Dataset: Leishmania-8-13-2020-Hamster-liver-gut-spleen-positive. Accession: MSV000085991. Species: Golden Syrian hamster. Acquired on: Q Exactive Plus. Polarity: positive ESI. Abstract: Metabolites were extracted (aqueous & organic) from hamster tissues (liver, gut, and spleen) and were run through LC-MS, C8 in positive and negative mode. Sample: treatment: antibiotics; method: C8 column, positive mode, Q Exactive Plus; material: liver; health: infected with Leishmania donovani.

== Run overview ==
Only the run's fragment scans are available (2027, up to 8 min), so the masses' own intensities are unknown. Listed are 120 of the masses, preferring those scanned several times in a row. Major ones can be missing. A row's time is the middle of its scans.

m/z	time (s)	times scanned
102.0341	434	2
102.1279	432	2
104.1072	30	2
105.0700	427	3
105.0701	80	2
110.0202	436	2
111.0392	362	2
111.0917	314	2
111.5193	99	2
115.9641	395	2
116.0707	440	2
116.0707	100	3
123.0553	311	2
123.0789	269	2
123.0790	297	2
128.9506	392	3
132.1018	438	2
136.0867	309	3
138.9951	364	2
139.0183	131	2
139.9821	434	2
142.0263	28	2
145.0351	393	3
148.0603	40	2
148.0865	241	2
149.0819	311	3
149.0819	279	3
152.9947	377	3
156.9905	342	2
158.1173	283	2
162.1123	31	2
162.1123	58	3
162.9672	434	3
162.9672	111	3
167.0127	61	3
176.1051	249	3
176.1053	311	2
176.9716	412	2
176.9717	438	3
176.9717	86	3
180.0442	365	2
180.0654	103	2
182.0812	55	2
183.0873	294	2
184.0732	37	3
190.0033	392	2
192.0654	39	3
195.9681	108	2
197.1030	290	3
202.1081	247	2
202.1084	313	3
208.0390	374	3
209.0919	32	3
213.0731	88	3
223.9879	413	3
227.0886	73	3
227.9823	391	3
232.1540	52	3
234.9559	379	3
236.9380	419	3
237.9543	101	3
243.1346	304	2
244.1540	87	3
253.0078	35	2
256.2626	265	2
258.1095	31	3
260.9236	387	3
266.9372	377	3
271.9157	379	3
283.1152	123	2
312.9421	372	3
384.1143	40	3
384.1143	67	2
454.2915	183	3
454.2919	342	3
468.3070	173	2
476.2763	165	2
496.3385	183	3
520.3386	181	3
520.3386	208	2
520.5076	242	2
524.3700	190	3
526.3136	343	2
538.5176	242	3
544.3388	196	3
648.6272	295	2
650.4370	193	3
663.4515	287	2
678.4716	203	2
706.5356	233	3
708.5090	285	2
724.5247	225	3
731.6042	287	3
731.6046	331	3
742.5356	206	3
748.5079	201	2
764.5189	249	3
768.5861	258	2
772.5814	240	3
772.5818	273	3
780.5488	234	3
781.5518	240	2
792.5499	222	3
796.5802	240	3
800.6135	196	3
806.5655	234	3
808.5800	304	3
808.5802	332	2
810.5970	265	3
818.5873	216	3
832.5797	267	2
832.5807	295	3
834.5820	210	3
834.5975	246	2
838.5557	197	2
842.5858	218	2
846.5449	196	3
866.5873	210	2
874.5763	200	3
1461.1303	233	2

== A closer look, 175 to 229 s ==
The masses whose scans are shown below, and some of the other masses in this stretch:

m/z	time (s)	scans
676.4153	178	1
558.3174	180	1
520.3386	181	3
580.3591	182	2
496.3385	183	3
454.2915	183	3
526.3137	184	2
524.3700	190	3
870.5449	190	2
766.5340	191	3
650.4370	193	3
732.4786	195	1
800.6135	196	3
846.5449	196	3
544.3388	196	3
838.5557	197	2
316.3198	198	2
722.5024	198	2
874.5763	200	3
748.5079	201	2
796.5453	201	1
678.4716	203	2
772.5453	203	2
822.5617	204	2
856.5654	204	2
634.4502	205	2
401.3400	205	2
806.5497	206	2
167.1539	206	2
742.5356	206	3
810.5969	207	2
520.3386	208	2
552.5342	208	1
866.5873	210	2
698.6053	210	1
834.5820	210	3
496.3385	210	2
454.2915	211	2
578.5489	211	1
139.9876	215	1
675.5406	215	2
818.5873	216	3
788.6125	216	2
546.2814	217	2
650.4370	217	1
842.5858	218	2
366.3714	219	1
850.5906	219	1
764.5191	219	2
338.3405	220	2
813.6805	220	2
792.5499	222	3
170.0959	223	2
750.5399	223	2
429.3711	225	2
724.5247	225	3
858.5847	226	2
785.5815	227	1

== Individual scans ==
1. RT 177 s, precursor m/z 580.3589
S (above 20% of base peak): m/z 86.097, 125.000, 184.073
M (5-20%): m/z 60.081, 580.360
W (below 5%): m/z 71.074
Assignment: C28H55NO9P+; most likely C28H54NO9P as [M+H]+. No structure assigned.
Fragment ions: 580.360 precursor; 184.073 C5H15NO4P+; 125.000 C2H6O4P+; 86.097 C5H12N+; 60.081 C3H10N+

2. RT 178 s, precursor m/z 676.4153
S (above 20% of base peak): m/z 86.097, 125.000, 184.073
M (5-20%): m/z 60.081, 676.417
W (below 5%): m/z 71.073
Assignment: A weak lead: PC 26:3;O2, C34H62NO10P, [M+H]+.
Fragment ions: 676.417 precursor; 184.073 C5H15NO4P+; 125.000 C2H6O4P+; 86.097 C5H12N+; 60.081 C3H10N+

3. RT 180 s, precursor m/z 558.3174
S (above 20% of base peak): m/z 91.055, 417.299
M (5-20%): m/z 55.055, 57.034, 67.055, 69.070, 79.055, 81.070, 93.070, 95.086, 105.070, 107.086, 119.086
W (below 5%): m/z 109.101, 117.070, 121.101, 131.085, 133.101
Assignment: Ion formula C28H49NO8P+; adduct and structure open.

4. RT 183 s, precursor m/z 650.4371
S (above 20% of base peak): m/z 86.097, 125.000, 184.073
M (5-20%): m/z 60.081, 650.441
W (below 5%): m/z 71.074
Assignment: Likely the lipid PC 25:1;O (C33H65NO9P, [M]+).
Fragment ions: 650.441 precursor; 184.073 C5H15NO4P+; 125.000 C2H6O4P+; 86.097 C5H12N+; 60.081 C3H10N+

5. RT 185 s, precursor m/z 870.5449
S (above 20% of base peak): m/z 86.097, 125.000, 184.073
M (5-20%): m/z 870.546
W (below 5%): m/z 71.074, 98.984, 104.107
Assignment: Ion formula probably C46H81NO12P+.
Structure candidates, most likely first: CCCCCC(O)C=CC1C(=O)CC(O)C1CCCCCCC(=O)OC(COC(=O)CCCCCCCCc1oc(CCC)c(C)c1C)COP(=O)(O)OCC[N+](C)(C)C as [M+H]+: 15%; CCCCCC(O)C=CC1C(=O)CC(O)C1CCCCCCC(=O)OCC(COP(=O)(O)OCC[N+](C)(C)C)OC(=O)CCCCCCCCc1oc(CCC)c(C)c1C as [M+H]+: 8%; CCC=CCC(C=CC1C2CC(OO2)C1CC=CCCCC(=O)OC(COC(=O)CCCCCCCC=CCCCCCCCC)COP(=O)([O-])OCC[N+](C)(C)C)OO as [M+H]+: 3%; none of these: 74%
Fragment ions: 870.546 precursor; 184.073 C5H15NO4P+; 125.000 C2H6O4P+; 98.984 H4O4P+; 86.097 C5H12N+

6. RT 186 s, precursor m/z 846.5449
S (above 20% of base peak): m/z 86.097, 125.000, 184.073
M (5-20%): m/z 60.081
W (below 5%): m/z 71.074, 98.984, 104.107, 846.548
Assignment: A weak lead: PC 36:4;O4, C44H80NO12P, [M+H]+.
Fragment ions: 846.548 precursor; 184.073 C5H15NO4P+; 125.000 C2H6O4P+; 98.984 H4O4P+; 86.097 C5H12N+; 60.081 C3H10N+

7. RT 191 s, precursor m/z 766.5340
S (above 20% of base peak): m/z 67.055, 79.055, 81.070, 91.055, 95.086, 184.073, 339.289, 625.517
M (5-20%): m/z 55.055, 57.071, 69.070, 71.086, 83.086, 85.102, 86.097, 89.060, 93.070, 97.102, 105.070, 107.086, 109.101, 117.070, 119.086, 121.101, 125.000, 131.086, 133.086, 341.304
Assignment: Ion formula C43H77NO8P+; adduct and structure open. Class: Glycerophospholipids.
Fragment ions: 341.304 C21H41O3+; 339.289 C21H39O3+; 184.073 C5H15NO4P+; 131.086 C10H11+; 125.000 C2H6O4P+; 121.101 C9H13+; 119.086 C9H11+; 117.070 C9H9+; 109.101 C8H13+; 107.086 C8H11+; 105.070 C8H9+; 97.102 C7H13+; 95.086 C7H11+; 93.070 C7H9+; 91.055 C7H7+; 86.097 C5H12N+; 85.102 C6H13+; 83.086 C6H11+; 81.070 C6H9+; 79.055 C6H7+; 71.086 C5H11+; 69.070 C5H9+; 67.055 C5H7+; 57.071 C4H9+; 55.055 C4H7+

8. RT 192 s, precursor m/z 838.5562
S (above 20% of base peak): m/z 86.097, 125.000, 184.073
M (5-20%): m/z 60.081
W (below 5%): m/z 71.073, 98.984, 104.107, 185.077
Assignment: Ion formula probably C44H82NNaO10P+. Another ion of the same compound would help confirm this.
Fragment ions: 86.097 C5H12N+; 60.081 C3H10N+

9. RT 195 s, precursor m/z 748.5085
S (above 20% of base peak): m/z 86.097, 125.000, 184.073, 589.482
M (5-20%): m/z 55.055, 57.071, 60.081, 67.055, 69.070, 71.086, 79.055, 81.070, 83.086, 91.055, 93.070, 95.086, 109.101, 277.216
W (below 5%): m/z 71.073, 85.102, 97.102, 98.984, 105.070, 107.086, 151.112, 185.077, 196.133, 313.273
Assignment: Ion formula probably C39H75NO10P+.
Fragment ions: 589.482 C37H65O5+; 313.273 C19H37O3+; 277.216 C18H29O2+; 184.073 C5H15NO4P+; 125.000 C2H6O4P+; 109.101 C8H13+; 107.086 C8H11+; 105.070 C8H9+; 98.984 H4O4P+; 97.102 C7H13+; 95.086 C7H11+; 93.070 C7H9+; 91.055 C7H7+; 86.097 C5H12N+; 83.086 C6H11+; 81.070 C6H9+; 79.055 C6H7+; 71.086 C5H11+; 69.070 C5H9+; 67.055 C5H7+; 60.081 C3H10N+; 57.071 C4H9+; 55.055 C4H7+

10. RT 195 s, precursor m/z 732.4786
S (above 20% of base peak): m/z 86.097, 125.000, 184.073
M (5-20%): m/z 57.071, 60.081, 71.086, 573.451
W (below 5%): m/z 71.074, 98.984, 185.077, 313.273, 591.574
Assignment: Low-mass fragments fit 86.097 C5H12N+, 71.086 C5H11+, 60.081 C3H10N+, 57.071 C4H9+. No confident formula. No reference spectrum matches.

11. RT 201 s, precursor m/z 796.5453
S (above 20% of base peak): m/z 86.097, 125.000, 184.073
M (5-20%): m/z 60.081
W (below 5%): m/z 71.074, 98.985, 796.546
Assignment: C44H79NO9P+; most likely C44H78NO9P as [M+H]+. No structure assigned.
Fragment ions: 796.546 precursor; 184.073 C5H15NO4P+; 125.000 C2H6O4P+; 86.097 C5H12N+; 60.081 C3H10N+

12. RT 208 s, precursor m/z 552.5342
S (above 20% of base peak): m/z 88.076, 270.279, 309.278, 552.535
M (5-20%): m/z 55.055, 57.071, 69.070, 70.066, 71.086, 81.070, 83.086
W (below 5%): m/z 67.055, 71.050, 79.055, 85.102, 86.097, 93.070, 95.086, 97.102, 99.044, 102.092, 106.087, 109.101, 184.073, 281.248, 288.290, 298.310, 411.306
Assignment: Ion formula probably C35H70NO3+.
Fragment ions: 552.535 precursor; 309.278 C20H37O2+; 298.310 C19H40NO+; 288.290 C17H38NO2+; 281.248 C18H33O2+; 270.279 C17H36NO+; 109.101 C8H13+; 106.087 C4H12NO2+; 102.092 C5H12NO+; 99.044 C5H7O2+; 97.102 C7H13+; 95.086 C7H11+; 93.070 C7H9+; 88.076 C4H10NO+; 86.097 C5H12N+; 85.102 C6H13+; 83.086 C6H11+; 81.070 C6H9+; 79.055 C6H7+; 71.086 C5H11+; 71.050 C4H7O+; 70.066 C4H8N+; 69.070 C5H9+; 67.055 C5H7+; 57.071 C4H9+; 55.055 C4H7+

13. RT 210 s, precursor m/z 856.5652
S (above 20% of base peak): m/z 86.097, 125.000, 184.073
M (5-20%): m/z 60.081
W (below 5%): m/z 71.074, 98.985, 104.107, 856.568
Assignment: Low-mass fragments fit 86.097 C5H12N+, 60.081 C3H10N+. No confident formula. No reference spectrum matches.

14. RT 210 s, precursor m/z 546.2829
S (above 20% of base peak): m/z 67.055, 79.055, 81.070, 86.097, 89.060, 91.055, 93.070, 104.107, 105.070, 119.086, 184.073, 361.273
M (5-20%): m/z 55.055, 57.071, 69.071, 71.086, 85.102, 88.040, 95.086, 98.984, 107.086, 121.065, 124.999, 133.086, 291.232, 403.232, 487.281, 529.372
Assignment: Likely the lipid LPS 20:4 (C26H44NO9P, [M+H]+).
Fragment ions: 487.281 C25H44O7P+ (loss of CHNO2); 361.273 C23H37O3+ (loss of C3H8NO6P); 291.232 C19H31O2+; 184.073 C5H15NO4P+; 133.086 C6H13O3+; 124.999 C2H6O4P+; 121.065 C8H9O+; 119.086 C9H11+; 107.086 C8H11+; 105.070 C8H9+; 104.107 C5H14NO+; 98.984 H4O4P+; 95.086 C7H11+; 93.070 C7H9+; 91.055 C7H7+; 89.060 C4H9O2+; 88.040 C3H6NO2+; 86.097 C5H12N+; 85.102 C6H13+; 81.070 C6H9+; 79.055 C6H7+; 71.086 C5H11+; 69.071 C5H9+; 67.055 C5H7+; 57.071 C4H9+; 55.055 C4H7+

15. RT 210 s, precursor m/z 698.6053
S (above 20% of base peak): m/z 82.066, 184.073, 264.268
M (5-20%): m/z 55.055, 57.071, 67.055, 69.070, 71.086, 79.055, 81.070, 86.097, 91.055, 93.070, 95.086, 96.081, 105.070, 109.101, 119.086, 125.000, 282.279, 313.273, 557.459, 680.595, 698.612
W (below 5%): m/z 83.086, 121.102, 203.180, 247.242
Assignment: Low-mass fragments fit 119.086 C9H11+, 109.101 C8H13+, 105.070 C8H9+, 96.081 C6H10N+, 95.086 C7H11+, 93.070 C7H9+, 91.055 C7H7+, 86.097 C5H12N+, 82.066 C5H8N+, 81.070 C6H9+, 79.055 C6H7+, 71.086 C5H11+, 69.070 C5H9+, 67.055 C5H7+, 57.071 C4H9+, 55.055 C4H7+. No confident formula. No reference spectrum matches.

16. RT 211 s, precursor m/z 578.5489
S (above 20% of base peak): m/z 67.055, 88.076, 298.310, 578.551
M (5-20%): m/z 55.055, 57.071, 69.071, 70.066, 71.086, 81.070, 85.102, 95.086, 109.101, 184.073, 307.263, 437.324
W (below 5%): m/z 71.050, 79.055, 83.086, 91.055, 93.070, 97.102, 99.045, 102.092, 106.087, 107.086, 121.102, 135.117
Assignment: C37H72NO3+; most likely C37H72NO3 as [M]+. No structure assigned.
Structure candidates for C37H72NO3 [M]+, most likely first: CCCCCC=CCC=CCCCCCCCC(=O)OCC[N+](C)(CCO)CCCCCCCCCCCCCC (in silico): 15%; none of these: 85%
Fragment ions: 578.551 precursor; 307.263 C20H35O2+; 298.310 C19H40NO+; 135.117 C10H15+; 121.102 C9H13+; 109.101 C8H13+; 107.086 C8H11+; 106.087 C4H12NO2+; 102.092 C5H12NO+; 99.045 C5H7O2+; 97.102 C7H13+; 95.086 C7H11+; 93.070 C7H9+; 91.055 C7H7+; 88.076 C4H10NO+; 85.102 C6H13+; 83.086 C6H11+; 81.070 C6H9+; 79.055 C6H7+; 71.086 C5H11+; 71.050 C4H7O+; 70.066 C4H8N+; 69.071 C5H9+; 67.055 C5H7+; 57.071 C4H9+; 55.055 C4H7+

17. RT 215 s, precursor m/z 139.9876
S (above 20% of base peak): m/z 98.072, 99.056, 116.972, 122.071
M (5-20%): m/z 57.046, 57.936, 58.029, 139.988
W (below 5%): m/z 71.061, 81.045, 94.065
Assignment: No confident formula. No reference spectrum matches.

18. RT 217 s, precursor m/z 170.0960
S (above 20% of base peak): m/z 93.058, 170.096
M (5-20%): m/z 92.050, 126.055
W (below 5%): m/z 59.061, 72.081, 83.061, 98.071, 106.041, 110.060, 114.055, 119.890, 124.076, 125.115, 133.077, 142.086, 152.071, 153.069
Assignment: Ion formula C12H12N+; adduct and structure open. A better scan would help confirm this.
Fragment ions: 170.096 precursor; 93.058 C6H7N+•; 92.050 C6H6N+ (loss of C6H6)

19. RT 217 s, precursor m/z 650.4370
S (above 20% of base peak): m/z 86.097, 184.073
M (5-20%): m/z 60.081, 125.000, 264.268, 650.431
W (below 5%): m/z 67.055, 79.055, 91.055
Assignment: A weak lead: PC 25:1;O, C33H65NO9P, [M]+.
Fragment ions: 264.268 C18H34N+; 184.073 C5H15NO4P+; 125.000 C2H6O4P+; 86.097 C5H12N+; 60.081 C3H10N+

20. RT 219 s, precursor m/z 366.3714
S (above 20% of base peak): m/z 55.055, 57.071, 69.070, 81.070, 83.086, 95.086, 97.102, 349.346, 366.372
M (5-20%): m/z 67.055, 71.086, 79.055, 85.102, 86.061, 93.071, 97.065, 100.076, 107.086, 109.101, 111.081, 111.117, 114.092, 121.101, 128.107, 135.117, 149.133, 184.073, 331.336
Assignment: C24H48NO+; most likely C24H47NO as [M+H]+. No structure assigned.
Fragment ions: 366.372 precursor; 349.346 C24H45O+ (loss of NH3); 331.336 C24H43+ (loss of H2O + NH3); 149.133 C11H17+; 135.117 C10H15+; 128.107 C7H14NO+; 121.101 C9H13+; 114.092 C6H12NO+; 111.117 C8H15+; 111.081 C7H11O+; 109.101 C8H13+; 107.086 C8H11+; 100.076 C5H10NO+; 97.102 C7H13+; 97.065 C6H9O+; 95.086 C7H11+; 93.071 C7H9+; 86.061 C4H8NO+; 85.102 C6H13+; 83.086 C6H11+; 81.070 C6H9+; 79.055 C6H7+; 71.086 C5H11+; 69.070 C5H9+; 67.055 C5H7+; 57.071 C4H9+; 55.055 C4H7+

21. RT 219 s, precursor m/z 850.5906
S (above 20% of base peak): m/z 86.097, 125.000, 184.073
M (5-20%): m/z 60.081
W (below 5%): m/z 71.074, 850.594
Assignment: A weak lead: PC 40:6;O, C48H84NO9P, [M+H]+.
Fragment ions: 850.594 precursor; 184.073 C5H15NO4P+; 125.000 C2H6O4P+; 86.097 C5H12N+; 60.081 C3H10N+

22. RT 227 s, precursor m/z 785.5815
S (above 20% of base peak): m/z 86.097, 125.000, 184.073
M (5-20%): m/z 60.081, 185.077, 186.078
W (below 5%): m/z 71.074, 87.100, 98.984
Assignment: Low-mass fragments fit 86.097 C5H12N+, 60.081 C3H10N+. No confident formula. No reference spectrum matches.

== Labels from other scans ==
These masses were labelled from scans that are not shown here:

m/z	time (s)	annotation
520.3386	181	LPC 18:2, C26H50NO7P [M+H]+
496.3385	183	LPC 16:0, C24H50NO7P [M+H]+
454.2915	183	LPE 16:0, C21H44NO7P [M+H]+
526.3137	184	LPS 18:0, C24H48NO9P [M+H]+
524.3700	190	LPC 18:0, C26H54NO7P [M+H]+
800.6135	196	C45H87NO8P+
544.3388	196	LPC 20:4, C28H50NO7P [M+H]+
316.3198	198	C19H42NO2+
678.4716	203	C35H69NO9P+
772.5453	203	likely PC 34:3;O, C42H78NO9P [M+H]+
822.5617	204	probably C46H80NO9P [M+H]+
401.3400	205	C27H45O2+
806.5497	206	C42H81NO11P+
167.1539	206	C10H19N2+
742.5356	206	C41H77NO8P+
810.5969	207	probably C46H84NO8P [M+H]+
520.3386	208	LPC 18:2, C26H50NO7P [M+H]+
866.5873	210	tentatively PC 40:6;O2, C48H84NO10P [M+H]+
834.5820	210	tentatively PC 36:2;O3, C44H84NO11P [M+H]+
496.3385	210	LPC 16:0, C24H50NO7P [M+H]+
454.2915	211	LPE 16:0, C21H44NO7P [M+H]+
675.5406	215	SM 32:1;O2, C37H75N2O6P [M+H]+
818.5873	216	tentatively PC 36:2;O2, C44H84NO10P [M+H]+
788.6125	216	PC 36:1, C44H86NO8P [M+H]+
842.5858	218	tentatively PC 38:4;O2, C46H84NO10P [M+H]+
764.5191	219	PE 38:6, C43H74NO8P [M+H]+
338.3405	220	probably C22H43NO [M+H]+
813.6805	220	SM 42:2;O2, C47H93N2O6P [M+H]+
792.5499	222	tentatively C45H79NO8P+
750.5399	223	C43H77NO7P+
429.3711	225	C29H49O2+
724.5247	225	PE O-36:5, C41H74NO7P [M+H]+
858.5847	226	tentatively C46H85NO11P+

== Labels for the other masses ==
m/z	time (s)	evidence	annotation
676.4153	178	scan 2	tentatively PC 26:3;O2, C34H62NO10P [M+H]+
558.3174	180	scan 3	probably C28H49NO8P+
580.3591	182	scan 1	probably C28H54NO9P [M+H]+
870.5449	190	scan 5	tentatively C46H81NO12P+
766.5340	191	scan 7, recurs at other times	C43H77NO8P+ (perhaps background, or a peak's tail)
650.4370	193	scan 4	likely PC 25:1;O, C33H65NO9P [M]+
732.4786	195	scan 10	unknown
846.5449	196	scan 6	tentatively PC 36:4;O4, C44H80NO12P [M+H]+
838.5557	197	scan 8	tentatively C44H82NNaO10P+
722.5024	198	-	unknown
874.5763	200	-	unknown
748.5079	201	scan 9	tentatively C39H75NO10P+
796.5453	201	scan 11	probably C44H78NO9P [M+H]+
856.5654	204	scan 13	unknown
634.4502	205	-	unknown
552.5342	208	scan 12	tentatively C35H70NO3+
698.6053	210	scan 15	unknown
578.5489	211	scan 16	probably C37H72NO3 [M]+
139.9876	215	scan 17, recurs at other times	unknown (perhaps background, or a peak's tail)
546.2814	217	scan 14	likely LPS 20:4, C26H44NO9P [M+H]+
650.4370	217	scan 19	tentatively PC 25:1;O, C33H65NO9P [M]+
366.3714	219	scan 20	probably C24H47NO [M+H]+
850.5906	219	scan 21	tentatively PC 40:6;O, C48H84NO9P [M+H]+
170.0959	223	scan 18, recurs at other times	probably C12H12N+ (perhaps background, or a peak's tail)
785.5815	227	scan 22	unknown